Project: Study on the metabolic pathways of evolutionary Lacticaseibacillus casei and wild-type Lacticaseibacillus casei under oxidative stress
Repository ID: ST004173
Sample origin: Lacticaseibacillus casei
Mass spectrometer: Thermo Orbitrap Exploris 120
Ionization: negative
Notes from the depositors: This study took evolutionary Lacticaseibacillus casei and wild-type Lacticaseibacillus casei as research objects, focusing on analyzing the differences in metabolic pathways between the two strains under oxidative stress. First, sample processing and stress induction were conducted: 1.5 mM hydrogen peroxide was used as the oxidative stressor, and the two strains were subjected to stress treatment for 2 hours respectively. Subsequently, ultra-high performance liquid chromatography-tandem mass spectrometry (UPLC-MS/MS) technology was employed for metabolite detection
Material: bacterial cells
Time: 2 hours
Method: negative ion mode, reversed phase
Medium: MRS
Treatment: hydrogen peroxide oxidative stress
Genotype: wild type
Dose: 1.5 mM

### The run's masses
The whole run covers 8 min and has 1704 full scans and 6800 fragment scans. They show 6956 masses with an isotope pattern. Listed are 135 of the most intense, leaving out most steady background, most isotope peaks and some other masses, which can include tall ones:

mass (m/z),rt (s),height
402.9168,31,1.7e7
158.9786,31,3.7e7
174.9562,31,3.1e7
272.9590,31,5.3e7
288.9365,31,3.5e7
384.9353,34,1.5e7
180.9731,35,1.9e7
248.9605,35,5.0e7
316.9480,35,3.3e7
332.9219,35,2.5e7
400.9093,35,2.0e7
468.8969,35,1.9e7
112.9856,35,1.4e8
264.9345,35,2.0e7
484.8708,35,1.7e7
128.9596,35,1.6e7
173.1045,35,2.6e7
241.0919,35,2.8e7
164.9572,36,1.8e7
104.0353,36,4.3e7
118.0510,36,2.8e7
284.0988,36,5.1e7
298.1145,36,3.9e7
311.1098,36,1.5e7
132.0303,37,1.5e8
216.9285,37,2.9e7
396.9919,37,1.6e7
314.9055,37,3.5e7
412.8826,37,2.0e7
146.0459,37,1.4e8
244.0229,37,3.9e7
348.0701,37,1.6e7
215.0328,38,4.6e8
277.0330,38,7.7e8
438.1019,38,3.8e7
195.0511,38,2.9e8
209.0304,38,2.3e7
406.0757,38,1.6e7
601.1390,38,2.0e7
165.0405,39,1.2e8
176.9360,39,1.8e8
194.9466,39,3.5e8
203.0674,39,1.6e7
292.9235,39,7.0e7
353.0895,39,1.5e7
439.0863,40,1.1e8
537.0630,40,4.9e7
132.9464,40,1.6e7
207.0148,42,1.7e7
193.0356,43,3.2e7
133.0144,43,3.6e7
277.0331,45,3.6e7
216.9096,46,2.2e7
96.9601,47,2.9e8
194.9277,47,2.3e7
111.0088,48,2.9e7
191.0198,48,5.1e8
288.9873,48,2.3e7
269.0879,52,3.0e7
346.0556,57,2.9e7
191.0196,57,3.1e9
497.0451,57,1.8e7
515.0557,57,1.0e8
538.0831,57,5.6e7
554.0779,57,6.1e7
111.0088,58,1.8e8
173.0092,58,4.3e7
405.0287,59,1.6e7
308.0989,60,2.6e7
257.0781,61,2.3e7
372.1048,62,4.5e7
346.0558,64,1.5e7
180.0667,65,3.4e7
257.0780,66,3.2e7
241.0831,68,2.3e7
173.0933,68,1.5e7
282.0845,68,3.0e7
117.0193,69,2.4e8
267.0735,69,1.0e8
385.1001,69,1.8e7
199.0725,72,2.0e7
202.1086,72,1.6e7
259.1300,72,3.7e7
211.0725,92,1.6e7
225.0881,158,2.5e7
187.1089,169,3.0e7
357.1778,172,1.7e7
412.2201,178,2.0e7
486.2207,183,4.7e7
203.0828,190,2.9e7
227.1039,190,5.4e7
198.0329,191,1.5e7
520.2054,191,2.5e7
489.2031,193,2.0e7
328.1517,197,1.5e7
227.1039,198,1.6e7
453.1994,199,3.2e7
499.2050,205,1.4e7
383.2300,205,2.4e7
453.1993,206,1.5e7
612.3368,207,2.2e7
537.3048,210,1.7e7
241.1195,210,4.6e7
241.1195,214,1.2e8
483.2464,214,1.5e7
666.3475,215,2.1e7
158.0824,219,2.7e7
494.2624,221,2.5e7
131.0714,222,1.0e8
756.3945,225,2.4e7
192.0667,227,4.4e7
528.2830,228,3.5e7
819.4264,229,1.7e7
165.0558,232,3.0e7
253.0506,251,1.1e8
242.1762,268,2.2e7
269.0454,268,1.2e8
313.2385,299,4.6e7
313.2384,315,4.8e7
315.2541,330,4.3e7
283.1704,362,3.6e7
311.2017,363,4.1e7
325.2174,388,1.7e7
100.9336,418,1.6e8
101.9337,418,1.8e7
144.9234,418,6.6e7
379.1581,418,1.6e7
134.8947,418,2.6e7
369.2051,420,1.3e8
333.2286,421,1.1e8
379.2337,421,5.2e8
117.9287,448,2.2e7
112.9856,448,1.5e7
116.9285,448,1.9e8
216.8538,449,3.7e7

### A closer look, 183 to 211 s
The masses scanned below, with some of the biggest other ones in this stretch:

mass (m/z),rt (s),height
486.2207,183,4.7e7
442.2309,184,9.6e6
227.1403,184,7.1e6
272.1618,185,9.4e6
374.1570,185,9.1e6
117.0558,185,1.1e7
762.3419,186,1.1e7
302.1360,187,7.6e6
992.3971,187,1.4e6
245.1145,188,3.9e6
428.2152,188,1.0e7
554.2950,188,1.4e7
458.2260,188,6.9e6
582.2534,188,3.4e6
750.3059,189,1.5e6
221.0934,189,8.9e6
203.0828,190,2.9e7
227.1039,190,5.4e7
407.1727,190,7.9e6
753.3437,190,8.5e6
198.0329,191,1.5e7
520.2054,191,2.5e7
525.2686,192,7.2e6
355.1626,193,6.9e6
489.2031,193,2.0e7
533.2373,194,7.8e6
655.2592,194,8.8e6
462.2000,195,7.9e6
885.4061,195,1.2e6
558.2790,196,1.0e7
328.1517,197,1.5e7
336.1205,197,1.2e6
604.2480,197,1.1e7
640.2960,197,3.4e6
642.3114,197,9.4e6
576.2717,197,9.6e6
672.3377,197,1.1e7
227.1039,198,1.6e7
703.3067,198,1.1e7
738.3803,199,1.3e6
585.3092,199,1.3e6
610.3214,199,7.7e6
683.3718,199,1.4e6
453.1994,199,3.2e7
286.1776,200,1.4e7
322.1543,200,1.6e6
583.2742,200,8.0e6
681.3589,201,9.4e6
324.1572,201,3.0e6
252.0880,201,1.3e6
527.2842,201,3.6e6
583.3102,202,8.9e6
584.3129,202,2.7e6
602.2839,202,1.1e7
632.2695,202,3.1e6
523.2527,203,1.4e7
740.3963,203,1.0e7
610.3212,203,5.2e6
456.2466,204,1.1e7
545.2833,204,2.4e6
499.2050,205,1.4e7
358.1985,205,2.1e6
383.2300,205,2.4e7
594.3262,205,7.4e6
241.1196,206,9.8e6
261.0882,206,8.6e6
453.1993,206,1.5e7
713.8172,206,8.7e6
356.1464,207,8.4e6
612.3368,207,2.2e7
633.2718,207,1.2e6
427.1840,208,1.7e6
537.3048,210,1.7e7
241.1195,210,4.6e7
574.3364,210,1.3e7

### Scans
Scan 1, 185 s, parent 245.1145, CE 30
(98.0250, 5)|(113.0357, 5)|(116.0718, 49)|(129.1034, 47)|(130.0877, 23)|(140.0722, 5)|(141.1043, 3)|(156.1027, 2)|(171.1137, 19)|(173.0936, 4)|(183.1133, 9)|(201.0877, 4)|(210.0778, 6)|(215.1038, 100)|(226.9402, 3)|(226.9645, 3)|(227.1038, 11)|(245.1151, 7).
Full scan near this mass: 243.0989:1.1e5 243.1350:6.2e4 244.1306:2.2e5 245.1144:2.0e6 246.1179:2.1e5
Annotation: C10H17N2O5-; most likely C10H18N2O5 as [M-H]-. No structure assigned. (p = 1.00).
Ranked candidates for C10H18N2O5 [M-H]-: CC(=O)NC(CO)C(=O)NC(C(=O)O)C(C)C (in silico) 0.19; something else 0.81
Assigned peaks: 98.0250 = C4H4NO2-; 113.0357 = C4H5N2O2-; 116.0718 = C5H10NO2-; 129.1034 = C6H13N2O-; 130.0877 = C6H12NO2-; 140.0722 = C7H10NO2-; 171.1137 = C8H15N2O2- loss of C2H2O3; 183.1133 = C9H15N2O2- loss of CH2O3; 210.0778 = C10H12NO4- loss of H2O + NH3; 215.1038 = C9H15N2O4- loss of CH2O; 227.1038 = C10H15N2O4- loss of H2O; 245.1151 = C10H17N2O5- precursor

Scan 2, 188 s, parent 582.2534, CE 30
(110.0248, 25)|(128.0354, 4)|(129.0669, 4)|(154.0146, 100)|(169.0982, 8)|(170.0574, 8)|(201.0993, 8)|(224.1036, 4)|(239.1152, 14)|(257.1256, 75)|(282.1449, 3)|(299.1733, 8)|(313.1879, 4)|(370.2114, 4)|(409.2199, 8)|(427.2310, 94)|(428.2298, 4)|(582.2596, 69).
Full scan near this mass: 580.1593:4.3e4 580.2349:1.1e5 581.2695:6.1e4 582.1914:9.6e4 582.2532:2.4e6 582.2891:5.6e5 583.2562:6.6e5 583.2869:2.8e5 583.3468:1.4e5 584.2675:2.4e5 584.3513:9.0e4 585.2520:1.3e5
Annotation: Low-mass fragments fit 170.0574 C6H8N3O3-, 169.0982 C8H13N2O2-, 154.0146 C6H4NO4-, 110.0248 C5H4NO2-. No formula scored well. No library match.

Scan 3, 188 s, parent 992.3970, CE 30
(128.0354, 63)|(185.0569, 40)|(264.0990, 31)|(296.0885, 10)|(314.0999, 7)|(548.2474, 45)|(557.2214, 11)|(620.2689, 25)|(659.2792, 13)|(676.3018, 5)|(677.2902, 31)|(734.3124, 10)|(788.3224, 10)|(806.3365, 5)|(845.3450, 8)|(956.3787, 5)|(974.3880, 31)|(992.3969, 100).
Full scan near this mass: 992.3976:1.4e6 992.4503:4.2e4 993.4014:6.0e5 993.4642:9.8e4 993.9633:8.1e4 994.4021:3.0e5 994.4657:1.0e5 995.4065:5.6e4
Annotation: Mass differences fit H2O to 974.3880. Low-mass fragments fit 128.0354 C5H6NO3-. No formula scored well. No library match.

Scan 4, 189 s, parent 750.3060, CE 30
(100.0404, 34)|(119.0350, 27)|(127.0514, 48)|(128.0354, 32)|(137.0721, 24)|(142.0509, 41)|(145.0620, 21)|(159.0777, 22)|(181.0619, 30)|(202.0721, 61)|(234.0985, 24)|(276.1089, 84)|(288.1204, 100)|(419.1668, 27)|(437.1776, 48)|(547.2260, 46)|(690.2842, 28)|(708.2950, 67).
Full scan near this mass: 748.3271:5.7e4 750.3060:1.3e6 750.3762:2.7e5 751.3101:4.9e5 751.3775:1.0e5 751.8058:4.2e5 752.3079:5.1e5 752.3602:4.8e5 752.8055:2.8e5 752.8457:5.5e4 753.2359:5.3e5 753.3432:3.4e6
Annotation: Best ion formula, uncertain: C29H45N9NaO13-. This ion alone may not settle the call. (p = 0.68).
Assigned peaks: 100.0404 = C4H6NO2-; 119.0350 = C4H7O4-; 127.0514 = C5H7N2O2-; 128.0354 = C5H6NO3-; 137.0721 = C7H9N2O-; 142.0509 = C6H8NO3-; 145.0620 = C5H9N2O3-; 159.0777 = C6H11N2O3-; 181.0619 = C8H9N2O3-; 202.0721 = C8H12NO5-; 234.0985 = C9H16NO6-; 276.1089 = C11H18NO7-; 288.1204 = C11H18N3O6-; 690.2842 = C27H41N9NaO11- loss of C2H4O2

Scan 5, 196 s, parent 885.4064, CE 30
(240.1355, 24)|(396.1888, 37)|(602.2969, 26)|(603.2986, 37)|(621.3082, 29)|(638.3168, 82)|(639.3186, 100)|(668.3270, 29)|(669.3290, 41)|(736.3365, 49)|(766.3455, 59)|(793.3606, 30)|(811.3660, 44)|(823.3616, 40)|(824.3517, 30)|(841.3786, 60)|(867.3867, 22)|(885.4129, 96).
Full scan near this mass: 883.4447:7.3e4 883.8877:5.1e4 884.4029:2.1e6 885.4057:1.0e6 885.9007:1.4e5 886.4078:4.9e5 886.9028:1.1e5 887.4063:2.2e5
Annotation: No formula scored well. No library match.

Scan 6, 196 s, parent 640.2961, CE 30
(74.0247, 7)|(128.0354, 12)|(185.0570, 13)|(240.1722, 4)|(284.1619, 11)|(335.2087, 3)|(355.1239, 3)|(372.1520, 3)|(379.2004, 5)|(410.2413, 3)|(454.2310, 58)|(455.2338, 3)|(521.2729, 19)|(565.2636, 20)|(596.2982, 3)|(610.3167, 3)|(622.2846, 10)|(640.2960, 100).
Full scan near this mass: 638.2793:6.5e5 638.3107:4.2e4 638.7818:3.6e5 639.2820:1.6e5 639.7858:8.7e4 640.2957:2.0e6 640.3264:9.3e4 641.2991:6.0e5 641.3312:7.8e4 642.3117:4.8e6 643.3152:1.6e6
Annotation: Best ion formula, uncertain: C27H42N7O11-. (p = 0.81).
Assigned peaks: 74.0247 = C2H4NO2-; 128.0354 = C5H6NO3-; 185.0570 = C7H9N2O4-; 240.1722 = C12H22N3O2-; 284.1619 = C13H22N3O4-; 335.2087 = C17H27N4O3-; 355.1239 = C13H23O11-; 410.2413 = C19H32N5O5-; 454.2310 = C20H32N5O7-; 565.2636 = C25H37N6O9- loss of C2H5NO2; 622.2846 = C27H40N7O10- loss of H2O; 640.2960 = C27H42N7O11- precursor

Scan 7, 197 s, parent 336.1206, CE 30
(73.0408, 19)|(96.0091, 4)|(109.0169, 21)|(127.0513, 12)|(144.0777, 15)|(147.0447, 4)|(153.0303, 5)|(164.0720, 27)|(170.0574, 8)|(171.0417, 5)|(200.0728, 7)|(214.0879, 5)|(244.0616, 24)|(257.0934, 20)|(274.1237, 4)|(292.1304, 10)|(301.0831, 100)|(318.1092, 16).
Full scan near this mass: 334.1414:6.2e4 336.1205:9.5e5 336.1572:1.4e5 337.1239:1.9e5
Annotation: [M-H]- of C15H19N3O6; a weak lead is Asp-Gly-Phe, NC(CC(=O)O)C(=O)NCC(=O)NC(Cc1ccccc1)C(=O)O or something close to it. (p = 0.50).
Ranked candidates for C15H19N3O6 [M-H]-: Asp-Gly-Phe, NC(CC(=O)O)C(=O)NCC(=O)NC(Cc1ccccc1)C(=O)O 0.18; something else 0.82
Assigned peaks: 73.0408 = C2H5N2O-; 109.0169 = C5H3NO2-•; 127.0513 = C5H7N2O2-; 144.0777 = C5H10N3O2-; 147.0447 = C9H7O2-; 153.0303 = C6H5N2O3-; 164.0720 = C9H10NO2-; 170.0574 = C6H8N3O3-; 171.0417 = C6H7N2O4-; 214.0879 = C13H12NO2-; 244.0616 = C13H10NO4- loss of C2H8N2O2; 257.0934 = C14H13N2O3- loss of CH5NO3; 292.1304 = C14H18N3O4- loss of CO2; 301.0831 = C15H13N2O5- loss of H2O + NH3; 318.1092 = C15H16N3O5- loss of H2O

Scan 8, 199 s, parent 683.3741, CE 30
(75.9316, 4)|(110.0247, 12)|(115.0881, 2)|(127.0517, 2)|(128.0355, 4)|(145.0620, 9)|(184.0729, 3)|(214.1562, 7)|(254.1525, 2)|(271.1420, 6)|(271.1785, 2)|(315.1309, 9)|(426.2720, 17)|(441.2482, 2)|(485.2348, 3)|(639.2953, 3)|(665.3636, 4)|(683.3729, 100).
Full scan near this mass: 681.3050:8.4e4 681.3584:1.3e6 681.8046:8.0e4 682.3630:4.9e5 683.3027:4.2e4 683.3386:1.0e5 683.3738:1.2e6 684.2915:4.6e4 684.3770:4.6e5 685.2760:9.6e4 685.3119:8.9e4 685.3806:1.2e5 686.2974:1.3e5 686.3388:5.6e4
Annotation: Mass differences fit H2O to 665.3636. Low-mass fragments fit 145.0620 C5H9N2O3-, 128.0355 C5H6NO3-, 127.0517 C5H7N2O2-, 115.0881 C5H11N2O-, 110.0247 C5H4NO2-. Candidate ion formulas, none certain: C29H55N4O14-, score 0.10. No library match.

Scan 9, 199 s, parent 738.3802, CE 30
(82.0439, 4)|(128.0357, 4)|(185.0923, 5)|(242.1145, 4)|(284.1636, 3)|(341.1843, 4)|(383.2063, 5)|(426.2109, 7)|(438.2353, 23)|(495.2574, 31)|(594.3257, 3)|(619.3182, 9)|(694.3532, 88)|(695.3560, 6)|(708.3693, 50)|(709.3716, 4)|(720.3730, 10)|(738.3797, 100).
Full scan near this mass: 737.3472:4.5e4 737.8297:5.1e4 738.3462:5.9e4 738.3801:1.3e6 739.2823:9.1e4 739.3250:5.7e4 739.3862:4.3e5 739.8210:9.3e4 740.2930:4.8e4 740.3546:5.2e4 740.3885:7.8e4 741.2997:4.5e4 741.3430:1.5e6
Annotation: C32H52N9O11-; most likely C32H53N9O11 as [M-H]-. No structure assigned. (p = 0.85).
Assigned peaks: 128.0357 = C5H6NO3-; 185.0923 = C8H13N2O3-; 242.1145 = C10H16N3O4-; 341.1843 = C16H21N8O-; 426.2109 = C17H28N7O6-; 694.3532 = C30H48N9O10- loss of C2H4O; 708.3693 = C31H50N9O10- loss of CH2O; 738.3797 = C32H52N9O11- precursor

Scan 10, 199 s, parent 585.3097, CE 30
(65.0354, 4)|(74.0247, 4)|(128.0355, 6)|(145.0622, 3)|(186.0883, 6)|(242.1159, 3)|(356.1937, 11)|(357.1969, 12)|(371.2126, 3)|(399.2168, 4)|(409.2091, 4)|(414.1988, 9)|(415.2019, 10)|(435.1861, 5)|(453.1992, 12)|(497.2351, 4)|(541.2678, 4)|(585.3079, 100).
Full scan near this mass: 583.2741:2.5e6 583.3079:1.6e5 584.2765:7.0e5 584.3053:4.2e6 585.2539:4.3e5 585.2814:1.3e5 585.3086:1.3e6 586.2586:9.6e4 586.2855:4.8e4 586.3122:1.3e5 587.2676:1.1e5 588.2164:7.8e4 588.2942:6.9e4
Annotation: C25H42N7O9-; most likely C25H43N7O9 as [M-H]-. No structure assigned. What was isolated is the M+1 isotope of that ion. (p = 0.83)

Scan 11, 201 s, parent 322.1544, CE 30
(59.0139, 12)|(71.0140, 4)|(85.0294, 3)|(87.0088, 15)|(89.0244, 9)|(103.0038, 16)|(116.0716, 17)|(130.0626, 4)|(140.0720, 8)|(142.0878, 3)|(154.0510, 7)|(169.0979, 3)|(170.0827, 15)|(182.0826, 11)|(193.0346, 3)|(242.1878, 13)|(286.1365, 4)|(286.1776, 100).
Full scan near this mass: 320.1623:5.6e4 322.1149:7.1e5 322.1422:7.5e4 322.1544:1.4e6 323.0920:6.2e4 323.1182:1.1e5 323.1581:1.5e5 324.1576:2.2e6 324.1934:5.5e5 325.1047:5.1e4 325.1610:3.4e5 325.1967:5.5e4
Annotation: C13H25ClN3O4-; most likely C13H25N3O4 as [M+Cl]-. No structure assigned. This ion alone may not settle the call. (p = 0.86).
Assigned peaks: 59.0139 = C2H3O2-; 71.0140 = C3H3O2-; 87.0088 = C3H3O3-; 89.0244 = C3H5O3-; 103.0038 = C3H3O4-; 116.0716 = C5H10NO2-; 130.0626 = C4H8N3O2-; 140.0720 = C7H10NO2-; 154.0510 = C7H8NO3-; 170.0827 = C8H12NO3-; 242.1878 = C12H24N3O2- loss of CHClO2; 286.1776 = C13H24N3O4- loss of HCl

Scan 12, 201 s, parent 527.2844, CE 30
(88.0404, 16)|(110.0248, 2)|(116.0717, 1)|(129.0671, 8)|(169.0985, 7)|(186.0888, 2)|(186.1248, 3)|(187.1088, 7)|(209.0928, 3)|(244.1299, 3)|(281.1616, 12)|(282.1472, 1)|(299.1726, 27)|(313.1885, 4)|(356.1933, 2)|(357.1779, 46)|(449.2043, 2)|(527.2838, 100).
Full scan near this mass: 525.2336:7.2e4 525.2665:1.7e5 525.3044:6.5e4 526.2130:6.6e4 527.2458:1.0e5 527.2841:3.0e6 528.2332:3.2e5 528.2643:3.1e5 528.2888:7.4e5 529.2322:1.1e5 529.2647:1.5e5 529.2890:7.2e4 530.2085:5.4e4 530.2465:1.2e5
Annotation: C23H39N6O8-; most likely C23H40N6O8 as [M-H]-. No structure assigned. (p = 0.98). Likely class: Carboxylic acids and derivatives.
Assigned peaks: 88.0404 = C3H6NO2-; 110.0248 = C5H4NO2-; 129.0671 = C5H9N2O2-; 169.0985 = C8H13N2O2-; 186.1248 = C8H16N3O2-; 187.1088 = C8H15N2O3-; 209.0928 = C10H13N2O3-; 244.1299 = C10H18N3O4-; 299.1726 = C13H23N4O4-; 313.1885 = C14H25N4O4-; 356.1933 = C15H26N5O5-; 357.1779 = C15H25N4O6-; 527.2838 = C23H39N6O8- precursor

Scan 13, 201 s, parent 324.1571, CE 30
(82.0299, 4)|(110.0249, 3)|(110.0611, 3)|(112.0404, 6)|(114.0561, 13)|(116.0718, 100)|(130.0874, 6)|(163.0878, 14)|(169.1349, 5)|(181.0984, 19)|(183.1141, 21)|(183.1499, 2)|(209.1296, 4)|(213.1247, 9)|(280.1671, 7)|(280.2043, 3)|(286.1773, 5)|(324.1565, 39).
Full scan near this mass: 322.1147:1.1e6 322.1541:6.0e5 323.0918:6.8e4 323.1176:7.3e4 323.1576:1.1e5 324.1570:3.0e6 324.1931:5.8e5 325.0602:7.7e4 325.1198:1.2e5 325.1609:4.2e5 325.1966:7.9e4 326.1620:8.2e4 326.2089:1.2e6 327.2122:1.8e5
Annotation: C15H22N3O5-; most likely C15H23N3O5 as [M-H]-. No structure assigned. (p = 0.96). Likely class: Polypeptides.
Ranked candidates for C15H23N3O5 [M-H]-: CC(C)C(NC(=O)C1CCCN1C(=O)C1CCC(=O)N1)C(=O)O (in silico) 0.22; something else 0.78
Assigned peaks: 112.0404 = C5H6NO2-; 114.0561 = C5H8NO2-; 116.0718 = C5H10NO2-; 130.0874 = C6H12NO2-; 163.0878 = C9H11N2O-; 169.1349 = C9H17N2O-; 181.0984 = C9H13N2O2-; 183.1141 = C9H15N2O2-; 213.1247 = C10H17N2O3-; 280.1671 = C14H22N3O3- loss of CO2; 324.1565 = C15H22N3O5- precursor

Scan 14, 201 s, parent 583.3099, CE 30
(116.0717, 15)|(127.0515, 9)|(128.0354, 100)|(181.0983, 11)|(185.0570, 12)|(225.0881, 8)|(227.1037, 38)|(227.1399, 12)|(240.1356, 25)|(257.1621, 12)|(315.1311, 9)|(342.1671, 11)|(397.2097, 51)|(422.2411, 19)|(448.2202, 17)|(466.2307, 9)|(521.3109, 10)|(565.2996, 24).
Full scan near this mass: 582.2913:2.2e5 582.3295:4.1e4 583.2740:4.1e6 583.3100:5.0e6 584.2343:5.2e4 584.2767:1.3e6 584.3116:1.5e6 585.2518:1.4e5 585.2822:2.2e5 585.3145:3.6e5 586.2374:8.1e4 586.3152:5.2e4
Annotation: C26H43N6O9-; most likely C26H44N6O9 as [M-H]-. No structure assigned. (p = 0.99).
Assigned peaks: 116.0717 = C5H10NO2-; 127.0515 = C5H7N2O2-; 128.0354 = C5H6NO3-; 181.0983 = C9H13N2O2-; 185.0570 = C7H9N2O4-; 225.0881 = C10H13N2O4-; 227.1037 = C10H15N2O4-; 227.1399 = C11H19N2O3-; 240.1356 = C11H18N3O3-; 257.1621 = C11H21N4O3-; 315.1311 = C12H19N4O6-; 342.1671 = C15H24N3O6-; 397.2097 = C18H29N4O6-; 422.2411 = C20H32N5O5-; 448.2202 = C21H30N5O6-; 466.2307 = C21H32N5O7-; 521.3109 = C25H41N6O6- loss of CH2O3; 565.2996 = C26H41N6O8- loss of H2O

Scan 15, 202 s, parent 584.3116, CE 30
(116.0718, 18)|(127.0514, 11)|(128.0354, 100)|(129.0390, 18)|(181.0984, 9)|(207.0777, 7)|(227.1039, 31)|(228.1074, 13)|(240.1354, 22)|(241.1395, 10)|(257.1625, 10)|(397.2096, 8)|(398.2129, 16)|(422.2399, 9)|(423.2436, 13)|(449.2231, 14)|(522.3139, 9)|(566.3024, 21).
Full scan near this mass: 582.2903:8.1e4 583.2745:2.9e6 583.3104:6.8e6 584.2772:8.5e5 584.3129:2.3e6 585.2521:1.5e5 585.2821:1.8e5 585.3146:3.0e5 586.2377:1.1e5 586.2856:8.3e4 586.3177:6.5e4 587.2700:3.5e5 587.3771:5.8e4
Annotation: C26H43N6O9-; most likely C26H44N6O9 as [M-H]-. No structure assigned. What was isolated is the M+1 isotope of that ion. (p = 0.88)

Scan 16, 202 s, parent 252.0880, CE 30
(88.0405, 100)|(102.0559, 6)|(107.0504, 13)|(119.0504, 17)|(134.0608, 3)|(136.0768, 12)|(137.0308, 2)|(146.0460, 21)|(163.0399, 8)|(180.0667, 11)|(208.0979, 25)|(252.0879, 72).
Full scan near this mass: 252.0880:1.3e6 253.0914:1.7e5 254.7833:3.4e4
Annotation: Putatively N-Lactoyl-tyrosine (N-Lac-Tyr) (C12H15NO5, [M-H]-): CC(O)C(O)=NC(Cc1ccc(O)cc1)C(=O)O.
Assigned peaks: 88.0405 = C3H6NO2-; 102.0559 = C4H8NO2-; 107.0504 = C7H7O- from *Cc1ccc(O)cc1; 119.0504 = C8H7O-; 134.0608 = C8H8NO-; 136.0768 = C8H10NO-; 146.0460 = C5H8NO4- from *C(N=C(O)C(C)O)C(=O)O; 163.0399 = C9H7O3- from *C(Cc1ccc(O)cc1)C(=O)O; 180.0667 = C9H10NO3- loss of C3H4O2; 208.0979 = C11H14NO3- loss of CO2; 252.0879 = C12H14NO5- precursor

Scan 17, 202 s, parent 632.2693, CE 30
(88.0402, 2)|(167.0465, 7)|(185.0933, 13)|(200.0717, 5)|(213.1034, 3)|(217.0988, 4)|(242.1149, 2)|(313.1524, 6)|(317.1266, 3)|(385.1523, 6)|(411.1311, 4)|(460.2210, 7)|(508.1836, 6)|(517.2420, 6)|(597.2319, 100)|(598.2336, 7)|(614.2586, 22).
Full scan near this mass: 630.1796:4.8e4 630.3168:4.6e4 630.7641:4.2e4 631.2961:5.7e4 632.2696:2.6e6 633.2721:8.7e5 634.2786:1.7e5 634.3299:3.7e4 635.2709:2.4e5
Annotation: C28H38N7O10-; most likely C28H39N7O10 as [M-H]-. No structure assigned. (p = 0.96). Likely class: Polypeptides.
Ranked candidates for C28H39N7O10 [M-H]-: CC(NC(=O)C1CCCN1C(=O)CNC(=O)C(C)NC(=O)C(Cc1ccccc1)NC(=O)CNC(=O)C(N)CC(=O)O)C(=O)O (in silico) 0.21; something else 0.79
Assigned peaks: 167.0465 = C7H7N2O3-; 185.0933 = C8H13N2O3-; 200.0717 = C12H10NO2-; 313.1524 = C13H21N4O5-; 385.1523 = C19H21N4O5-; 460.2210 = C22H30N5O6-; 508.1836 = C25H26N5O7-; 517.2420 = C24H33N6O7-; 597.2319 = C28H33N6O9- loss of H2O + NH3; 614.2586 = C28H36N7O9- loss of H2O

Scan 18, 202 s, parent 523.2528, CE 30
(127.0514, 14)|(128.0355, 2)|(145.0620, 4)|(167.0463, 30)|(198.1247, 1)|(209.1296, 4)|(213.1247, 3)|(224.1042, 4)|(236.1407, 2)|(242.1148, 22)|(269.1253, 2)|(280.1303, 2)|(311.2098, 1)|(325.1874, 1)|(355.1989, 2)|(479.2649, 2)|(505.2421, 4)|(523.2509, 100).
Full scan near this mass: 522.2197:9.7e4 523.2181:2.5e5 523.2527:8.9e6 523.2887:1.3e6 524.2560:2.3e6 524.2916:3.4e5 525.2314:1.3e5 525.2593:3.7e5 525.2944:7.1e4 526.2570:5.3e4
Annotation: C23H35N6O8-; most likely C23H36N6O8 as [M-H]-. No structure assigned. (p = 0.99).
Assigned peaks: 127.0514 = C5H7N2O2-; 128.0355 = C5H6NO3-; 145.0620 = C5H9N2O3-; 167.0463 = C7H7N2O3-; 198.1247 = C9H16N3O2-; 209.1296 = C11H17N2O2-; 213.1247 = C10H17N2O3-; 224.1042 = C10H14N3O3-; 236.1407 = C12H18N3O2-; 242.1148 = C10H16N3O4-; 280.1303 = C13H18N3O4-; 311.2098 = C15H27N4O3-; 355.1989 = C16H27N4O5-; 505.2421 = C23H33N6O7- loss of H2O; 523.2509 = C23H35N6O8- precursor

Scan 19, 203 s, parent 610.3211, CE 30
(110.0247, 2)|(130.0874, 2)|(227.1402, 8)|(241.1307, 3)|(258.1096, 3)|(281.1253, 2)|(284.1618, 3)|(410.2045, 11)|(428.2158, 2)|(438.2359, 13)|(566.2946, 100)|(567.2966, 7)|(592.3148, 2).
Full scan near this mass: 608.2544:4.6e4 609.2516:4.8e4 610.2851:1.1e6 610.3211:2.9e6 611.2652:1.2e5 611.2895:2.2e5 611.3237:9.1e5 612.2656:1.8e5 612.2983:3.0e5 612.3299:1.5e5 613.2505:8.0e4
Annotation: C27H44N7O9-; most likely C27H45N7O9 as [M-H]-. No structure assigned. (p = 0.99).
Assigned peaks: 227.1402 = C11H19N2O3-; 410.2045 = C18H28N5O6-; 438.2359 = C20H32N5O6-; 566.2946 = C25H40N7O8- loss of C2H4O

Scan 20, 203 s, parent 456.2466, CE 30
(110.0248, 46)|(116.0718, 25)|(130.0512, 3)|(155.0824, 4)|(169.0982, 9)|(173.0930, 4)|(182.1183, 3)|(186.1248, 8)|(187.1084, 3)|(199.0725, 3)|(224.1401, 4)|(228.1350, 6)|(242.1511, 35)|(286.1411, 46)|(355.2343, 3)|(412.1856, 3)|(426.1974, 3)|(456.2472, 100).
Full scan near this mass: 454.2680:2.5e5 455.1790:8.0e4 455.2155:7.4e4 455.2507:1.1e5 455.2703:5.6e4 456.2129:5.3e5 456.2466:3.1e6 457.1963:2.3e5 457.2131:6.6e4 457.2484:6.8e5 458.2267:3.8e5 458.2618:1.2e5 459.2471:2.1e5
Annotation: C20H34N5O7-; most likely C20H35N5O7 as [M-H]-. No structure assigned. (p = 0.99).
Assigned peaks: 110.0248 = C5H4NO2-; 116.0718 = C5H10NO2-; 130.0512 = C5H8NO3-; 155.0824 = C7H11N2O2-; 169.0982 = C8H13N2O2-; 173.0930 = C7H13N2O3-; 182.1183 = C10H16NO2-; 186.1248 = C8H16N3O2-; 187.1084 = C8H15N2O3-; 199.0725 = C8H11N2O4-; 224.1401 = C11H18N3O2-; 228.1350 = C10H18N3O3-; 242.1511 = C11H20N3O3-; 286.1411 = C12H20N3O5-; 355.2343 = C17H31N4O4-; 456.2472 = C20H34N5O7- precursor

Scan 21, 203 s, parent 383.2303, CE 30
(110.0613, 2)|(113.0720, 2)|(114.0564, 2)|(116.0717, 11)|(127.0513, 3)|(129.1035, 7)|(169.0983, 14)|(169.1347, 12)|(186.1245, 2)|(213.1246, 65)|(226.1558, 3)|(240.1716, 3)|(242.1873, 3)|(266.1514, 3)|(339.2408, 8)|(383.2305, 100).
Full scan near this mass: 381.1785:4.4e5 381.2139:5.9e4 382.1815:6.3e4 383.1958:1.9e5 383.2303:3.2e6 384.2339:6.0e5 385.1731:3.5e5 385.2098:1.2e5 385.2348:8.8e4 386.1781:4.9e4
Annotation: Composition C18H31N4O5-; not identified further. (p = 1.00).
Assigned peaks: 116.0717 = C5H10NO2-; 127.0513 = C5H7N2O2-; 129.1035 = C6H13N2O-; 169.0983 = C8H13N2O2-; 169.1347 = C9H17N2O-; 213.1246 = C10H17N2O3-; 226.1558 = C11H20N3O2-; 240.1716 = C12H22N3O2-; 242.1873 = C12H24N3O2-; 266.1514 = C13H20N3O3-; 339.2408 = C17H31N4O3- loss of CO2; 383.2305 = C18H31N4O5- precursor

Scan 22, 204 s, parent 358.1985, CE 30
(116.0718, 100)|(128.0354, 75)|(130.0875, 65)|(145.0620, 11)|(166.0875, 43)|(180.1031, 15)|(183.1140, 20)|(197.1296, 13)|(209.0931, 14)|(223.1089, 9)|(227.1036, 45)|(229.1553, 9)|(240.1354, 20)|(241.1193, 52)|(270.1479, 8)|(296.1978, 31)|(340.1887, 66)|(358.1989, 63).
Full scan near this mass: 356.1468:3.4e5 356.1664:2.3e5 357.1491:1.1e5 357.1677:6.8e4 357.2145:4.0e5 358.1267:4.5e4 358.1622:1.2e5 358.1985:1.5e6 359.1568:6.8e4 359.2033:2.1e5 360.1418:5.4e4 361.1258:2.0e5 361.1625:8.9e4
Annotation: C16H28N3O6-; most likely C16H29N3O6 as [M-H]-. No structure assigned. (p = 1.00).
Assigned peaks: 116.0718 = C5H10NO2-; 128.0354 = C5H6NO3-; 130.0875 = C6H12NO2-; 145.0620 = C5H9N2O3-; 166.0875 = C9H12NO2-; 180.1031 = C10H14NO2-; 183.1140 = C9H15N2O2-; 197.1296 = C10H17N2O2-; 209.0931 = C10H13N2O3-; 223.1089 = C11H15N2O3-; 227.1036 = C10H15N2O4-; 229.1553 = C11H21N2O3-; 240.1354 = C11H18N3O3-; 241.1193 = C11H17N2O4-; 296.1978 = C15H26N3O3- loss of CH2O3; 340.1887 = C16H26N3O5- loss of H2O; 358.1989 = C16H28N3O6- precursor

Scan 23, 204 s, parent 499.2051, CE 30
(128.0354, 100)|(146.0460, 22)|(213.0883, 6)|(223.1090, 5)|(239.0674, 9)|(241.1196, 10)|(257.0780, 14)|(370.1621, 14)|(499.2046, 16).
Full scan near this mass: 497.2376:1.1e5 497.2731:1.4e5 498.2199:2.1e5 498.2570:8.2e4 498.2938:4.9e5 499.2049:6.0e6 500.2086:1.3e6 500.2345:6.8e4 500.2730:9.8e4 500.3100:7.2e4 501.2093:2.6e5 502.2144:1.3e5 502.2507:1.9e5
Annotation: C21H31N4O10-; most likely C21H32N4O10 as [M-H]-. No structure assigned. (p = 0.90).
Ranked candidates for C21H32N4O10 [M-H]-: CCC(C)C(NC(=O)C1CCC(=O)N1)C(=O)NC(CCC(=O)O)C(=O)NC(CCC(=O)O)C(=O)O (in silico) 0.09; CC(C)CC(NC(=O)C1CCC(=O)N1)C(=O)NC(CCC(=O)O)C(=O)NC(CCC(=O)O)C(=O)O (in silico) 0.08; something else 0.83
Assigned peaks: 128.0354 = C5H6NO3-; 146.0460 = C5H8NO4-; 213.0883 = C9H13N2O4-; 223.1090 = C11H15N2O3-; 239.0674 = C10H11N2O5-; 241.1196 = C11H17N2O4-; 257.0780 = C10H13N2O6-; 370.1621 = C16H24N3O7-; 499.2046 = C21H31N4O10- precursor

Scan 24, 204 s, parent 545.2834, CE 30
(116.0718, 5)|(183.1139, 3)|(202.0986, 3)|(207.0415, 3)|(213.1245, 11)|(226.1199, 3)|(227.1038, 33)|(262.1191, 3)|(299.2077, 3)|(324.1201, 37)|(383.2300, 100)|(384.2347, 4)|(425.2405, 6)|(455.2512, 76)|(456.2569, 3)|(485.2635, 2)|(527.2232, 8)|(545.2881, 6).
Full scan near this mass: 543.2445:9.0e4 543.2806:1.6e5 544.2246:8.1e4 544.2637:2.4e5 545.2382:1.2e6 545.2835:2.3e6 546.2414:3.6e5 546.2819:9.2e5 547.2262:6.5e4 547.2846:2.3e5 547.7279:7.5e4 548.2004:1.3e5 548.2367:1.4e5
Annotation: C24H41N4O10-; most likely C24H42N4O10 as [M-H]-. No structure assigned. (p = 0.94).
Assigned peaks: 116.0718 = C5H10NO2-; 213.1245 = C10H17N2O3-; 227.1038 = C10H15N2O4-; 324.1201 = C14H18N3O6-; 383.2300 = C18H31N4O5-; 455.2512 = C21H35N4O7- loss of C3H6O3; 545.2881 = C24H41N4O10- precursor

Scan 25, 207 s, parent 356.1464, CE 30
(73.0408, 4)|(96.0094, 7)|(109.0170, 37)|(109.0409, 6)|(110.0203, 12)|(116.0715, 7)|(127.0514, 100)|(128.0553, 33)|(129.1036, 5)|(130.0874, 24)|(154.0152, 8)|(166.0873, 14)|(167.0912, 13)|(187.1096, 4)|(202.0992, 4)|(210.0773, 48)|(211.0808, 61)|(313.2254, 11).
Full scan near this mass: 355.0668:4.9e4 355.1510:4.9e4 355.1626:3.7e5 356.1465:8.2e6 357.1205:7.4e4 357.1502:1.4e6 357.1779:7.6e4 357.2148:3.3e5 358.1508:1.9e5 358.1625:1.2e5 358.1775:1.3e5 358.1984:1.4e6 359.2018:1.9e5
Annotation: C15H22N3O7-; most likely C15H23N3O7 as [M-H]-. No structure assigned. (p = 0.79).
Assigned peaks: 96.0094 = C4H2NO2-; 109.0170 = C5H3NO2-•; 109.0409 = C5H5N2O-; 116.0715 = C5H10NO2-; 127.0514 = C5H7N2O2-; 129.1036 = C6H13N2O-; 130.0874 = C6H12NO2-; 154.0152 = C6H4NO4-; 166.0873 = C9H12NO2-; 187.1096 = C8H15N2O3-; 202.0992 = C11H12N3O-; 210.0773 = C10H12NO4-

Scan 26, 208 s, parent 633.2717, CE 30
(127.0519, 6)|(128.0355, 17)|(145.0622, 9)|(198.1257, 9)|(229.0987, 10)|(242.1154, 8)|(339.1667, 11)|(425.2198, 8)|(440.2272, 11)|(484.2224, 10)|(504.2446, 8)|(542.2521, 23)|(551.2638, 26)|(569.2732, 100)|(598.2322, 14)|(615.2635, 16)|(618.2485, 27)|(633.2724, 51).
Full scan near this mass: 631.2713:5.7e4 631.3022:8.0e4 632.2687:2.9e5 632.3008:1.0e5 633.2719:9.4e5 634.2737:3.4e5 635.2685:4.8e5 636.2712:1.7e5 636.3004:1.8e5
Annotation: Composition C28H38N7O10-; not identified further. What was isolated is the M+1 isotope of that ion.

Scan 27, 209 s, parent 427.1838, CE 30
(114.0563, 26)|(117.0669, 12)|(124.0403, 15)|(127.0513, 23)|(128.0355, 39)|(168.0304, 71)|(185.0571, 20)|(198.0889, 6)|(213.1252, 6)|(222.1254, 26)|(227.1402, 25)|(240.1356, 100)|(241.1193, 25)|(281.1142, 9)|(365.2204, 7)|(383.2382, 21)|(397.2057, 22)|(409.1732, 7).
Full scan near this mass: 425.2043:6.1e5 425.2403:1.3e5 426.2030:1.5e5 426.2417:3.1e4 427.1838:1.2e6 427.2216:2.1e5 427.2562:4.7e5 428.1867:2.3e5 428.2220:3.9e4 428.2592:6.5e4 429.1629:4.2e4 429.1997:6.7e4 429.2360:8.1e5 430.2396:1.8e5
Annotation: C18H27N4O8-; most likely C18H28N4O8 as [M-H]-. No structure assigned. (p = 0.90). Likely class: Polypeptides.
Assigned peaks: 114.0563 = C5H8NO2-; 117.0669 = C4H9N2O2-; 124.0403 = C6H6NO2-; 127.0513 = C5H7N2O2-; 128.0355 = C5H6NO3-; 168.0304 = C7H6NO4-; 185.0571 = C7H9N2O4-; 198.0889 = C8H12N3O3-; 213.1252 = C10H17N2O3-; 222.1254 = C11H16N3O2-; 227.1402 = C11H19N2O3-; 240.1356 = C11H18N3O3-; 241.1193 = C11H17N2O4-; 281.1142 = C13H17N2O5-; 409.1732 = C18H25N4O7- loss of H2O

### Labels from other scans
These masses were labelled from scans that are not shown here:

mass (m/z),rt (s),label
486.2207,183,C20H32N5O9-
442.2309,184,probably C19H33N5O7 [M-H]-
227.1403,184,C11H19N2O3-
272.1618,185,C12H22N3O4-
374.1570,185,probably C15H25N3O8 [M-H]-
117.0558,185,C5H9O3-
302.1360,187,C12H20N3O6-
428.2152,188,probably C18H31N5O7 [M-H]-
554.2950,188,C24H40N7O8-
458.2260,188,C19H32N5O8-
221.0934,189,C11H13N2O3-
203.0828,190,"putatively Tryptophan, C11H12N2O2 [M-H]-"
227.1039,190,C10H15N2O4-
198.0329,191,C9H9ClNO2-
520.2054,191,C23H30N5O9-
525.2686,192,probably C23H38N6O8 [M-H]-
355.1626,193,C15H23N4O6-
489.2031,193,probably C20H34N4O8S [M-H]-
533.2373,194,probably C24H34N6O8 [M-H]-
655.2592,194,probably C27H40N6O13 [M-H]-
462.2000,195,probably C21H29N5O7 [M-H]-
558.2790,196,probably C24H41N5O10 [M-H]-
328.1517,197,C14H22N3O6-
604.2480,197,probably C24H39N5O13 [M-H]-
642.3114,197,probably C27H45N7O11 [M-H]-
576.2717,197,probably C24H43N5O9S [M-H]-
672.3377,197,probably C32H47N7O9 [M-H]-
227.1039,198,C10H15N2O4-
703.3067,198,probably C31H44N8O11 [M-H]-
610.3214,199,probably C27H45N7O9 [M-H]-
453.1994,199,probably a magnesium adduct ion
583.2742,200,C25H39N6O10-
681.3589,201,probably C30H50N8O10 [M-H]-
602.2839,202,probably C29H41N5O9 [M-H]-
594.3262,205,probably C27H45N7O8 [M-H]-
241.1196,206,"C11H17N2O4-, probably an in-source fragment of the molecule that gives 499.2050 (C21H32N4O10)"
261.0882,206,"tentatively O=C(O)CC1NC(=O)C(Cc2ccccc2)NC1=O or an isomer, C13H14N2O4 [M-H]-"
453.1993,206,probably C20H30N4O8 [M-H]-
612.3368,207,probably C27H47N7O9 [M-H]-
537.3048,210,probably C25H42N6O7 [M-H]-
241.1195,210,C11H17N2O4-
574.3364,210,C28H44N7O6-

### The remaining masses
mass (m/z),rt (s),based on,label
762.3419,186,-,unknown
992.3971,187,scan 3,unknown
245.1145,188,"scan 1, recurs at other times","probably C10H18N2O5 [M-H]- (perhaps background, or a peak's tail)"
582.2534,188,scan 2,unknown
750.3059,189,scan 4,tentatively C29H45N9NaO13-
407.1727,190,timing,probably [2M-H]- of the molecule that gives 203.0828 (putatively Tryptophan)
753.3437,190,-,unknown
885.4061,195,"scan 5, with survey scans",probably an isotope peak of 884.4026
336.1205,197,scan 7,"tentatively Asp-Gly-Phe or an isomer, C15H19N3O6 [M-H]-"
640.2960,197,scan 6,tentatively C27H42N7O11-
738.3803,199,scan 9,probably C32H53N9O11 [M-H]-
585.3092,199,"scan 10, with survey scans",probably an isotope peak of 584.3057
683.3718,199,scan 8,unknown
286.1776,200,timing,probably [M-H]- of the molecule that gives 322.1543 (C13H25N3O4)
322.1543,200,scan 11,probably C13H25N3O4 [M+Cl]-
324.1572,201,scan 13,probably C15H23N3O5 [M-H]-
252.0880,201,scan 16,"putatively N-Lactoyl-tyrosine (N-Lac-Tyr), C12H15NO5 [M-H]-"
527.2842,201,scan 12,probably C23H40N6O8 [M-H]-
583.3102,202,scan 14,probably C26H44N6O9 [M-H]-
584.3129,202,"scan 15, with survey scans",probably an isotope peak of 583.3102
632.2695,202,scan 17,probably C28H39N7O10 [M-H]-
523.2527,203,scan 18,probably C23H36N6O8 [M-H]-
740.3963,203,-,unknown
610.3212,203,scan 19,probably C27H45N7O9 [M-H]-
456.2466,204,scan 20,probably C20H35N5O7 [M-H]-
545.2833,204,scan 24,probably C24H42N4O10 [M-H]-
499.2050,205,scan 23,probably C21H32N4O10 [M-H]-
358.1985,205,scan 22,probably C16H29N3O6 [M-H]-
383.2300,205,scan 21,C18H31N4O5-
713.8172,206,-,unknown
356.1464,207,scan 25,probably C15H23N3O7 [M-H]-
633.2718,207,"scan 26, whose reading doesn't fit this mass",unknown
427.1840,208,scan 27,probably C18H28N4O8 [M-H]-

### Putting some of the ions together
- At 190 s, 2 masses probably come from one molecule, putatively Tryptophan (C11H12N2O2): 203.0828 [M-H]- and 407.1727 [2M-H]-.
- At 200 s, 2 masses probably come from one molecule, C13H25N3O4: 322.1543 [M+Cl]- and 286.1776 [M-H]-.
- At 205 s, 2 masses probably come from one molecule, C21H32N4O10: 499.2050 [M-H]- and 241.1196 fragment.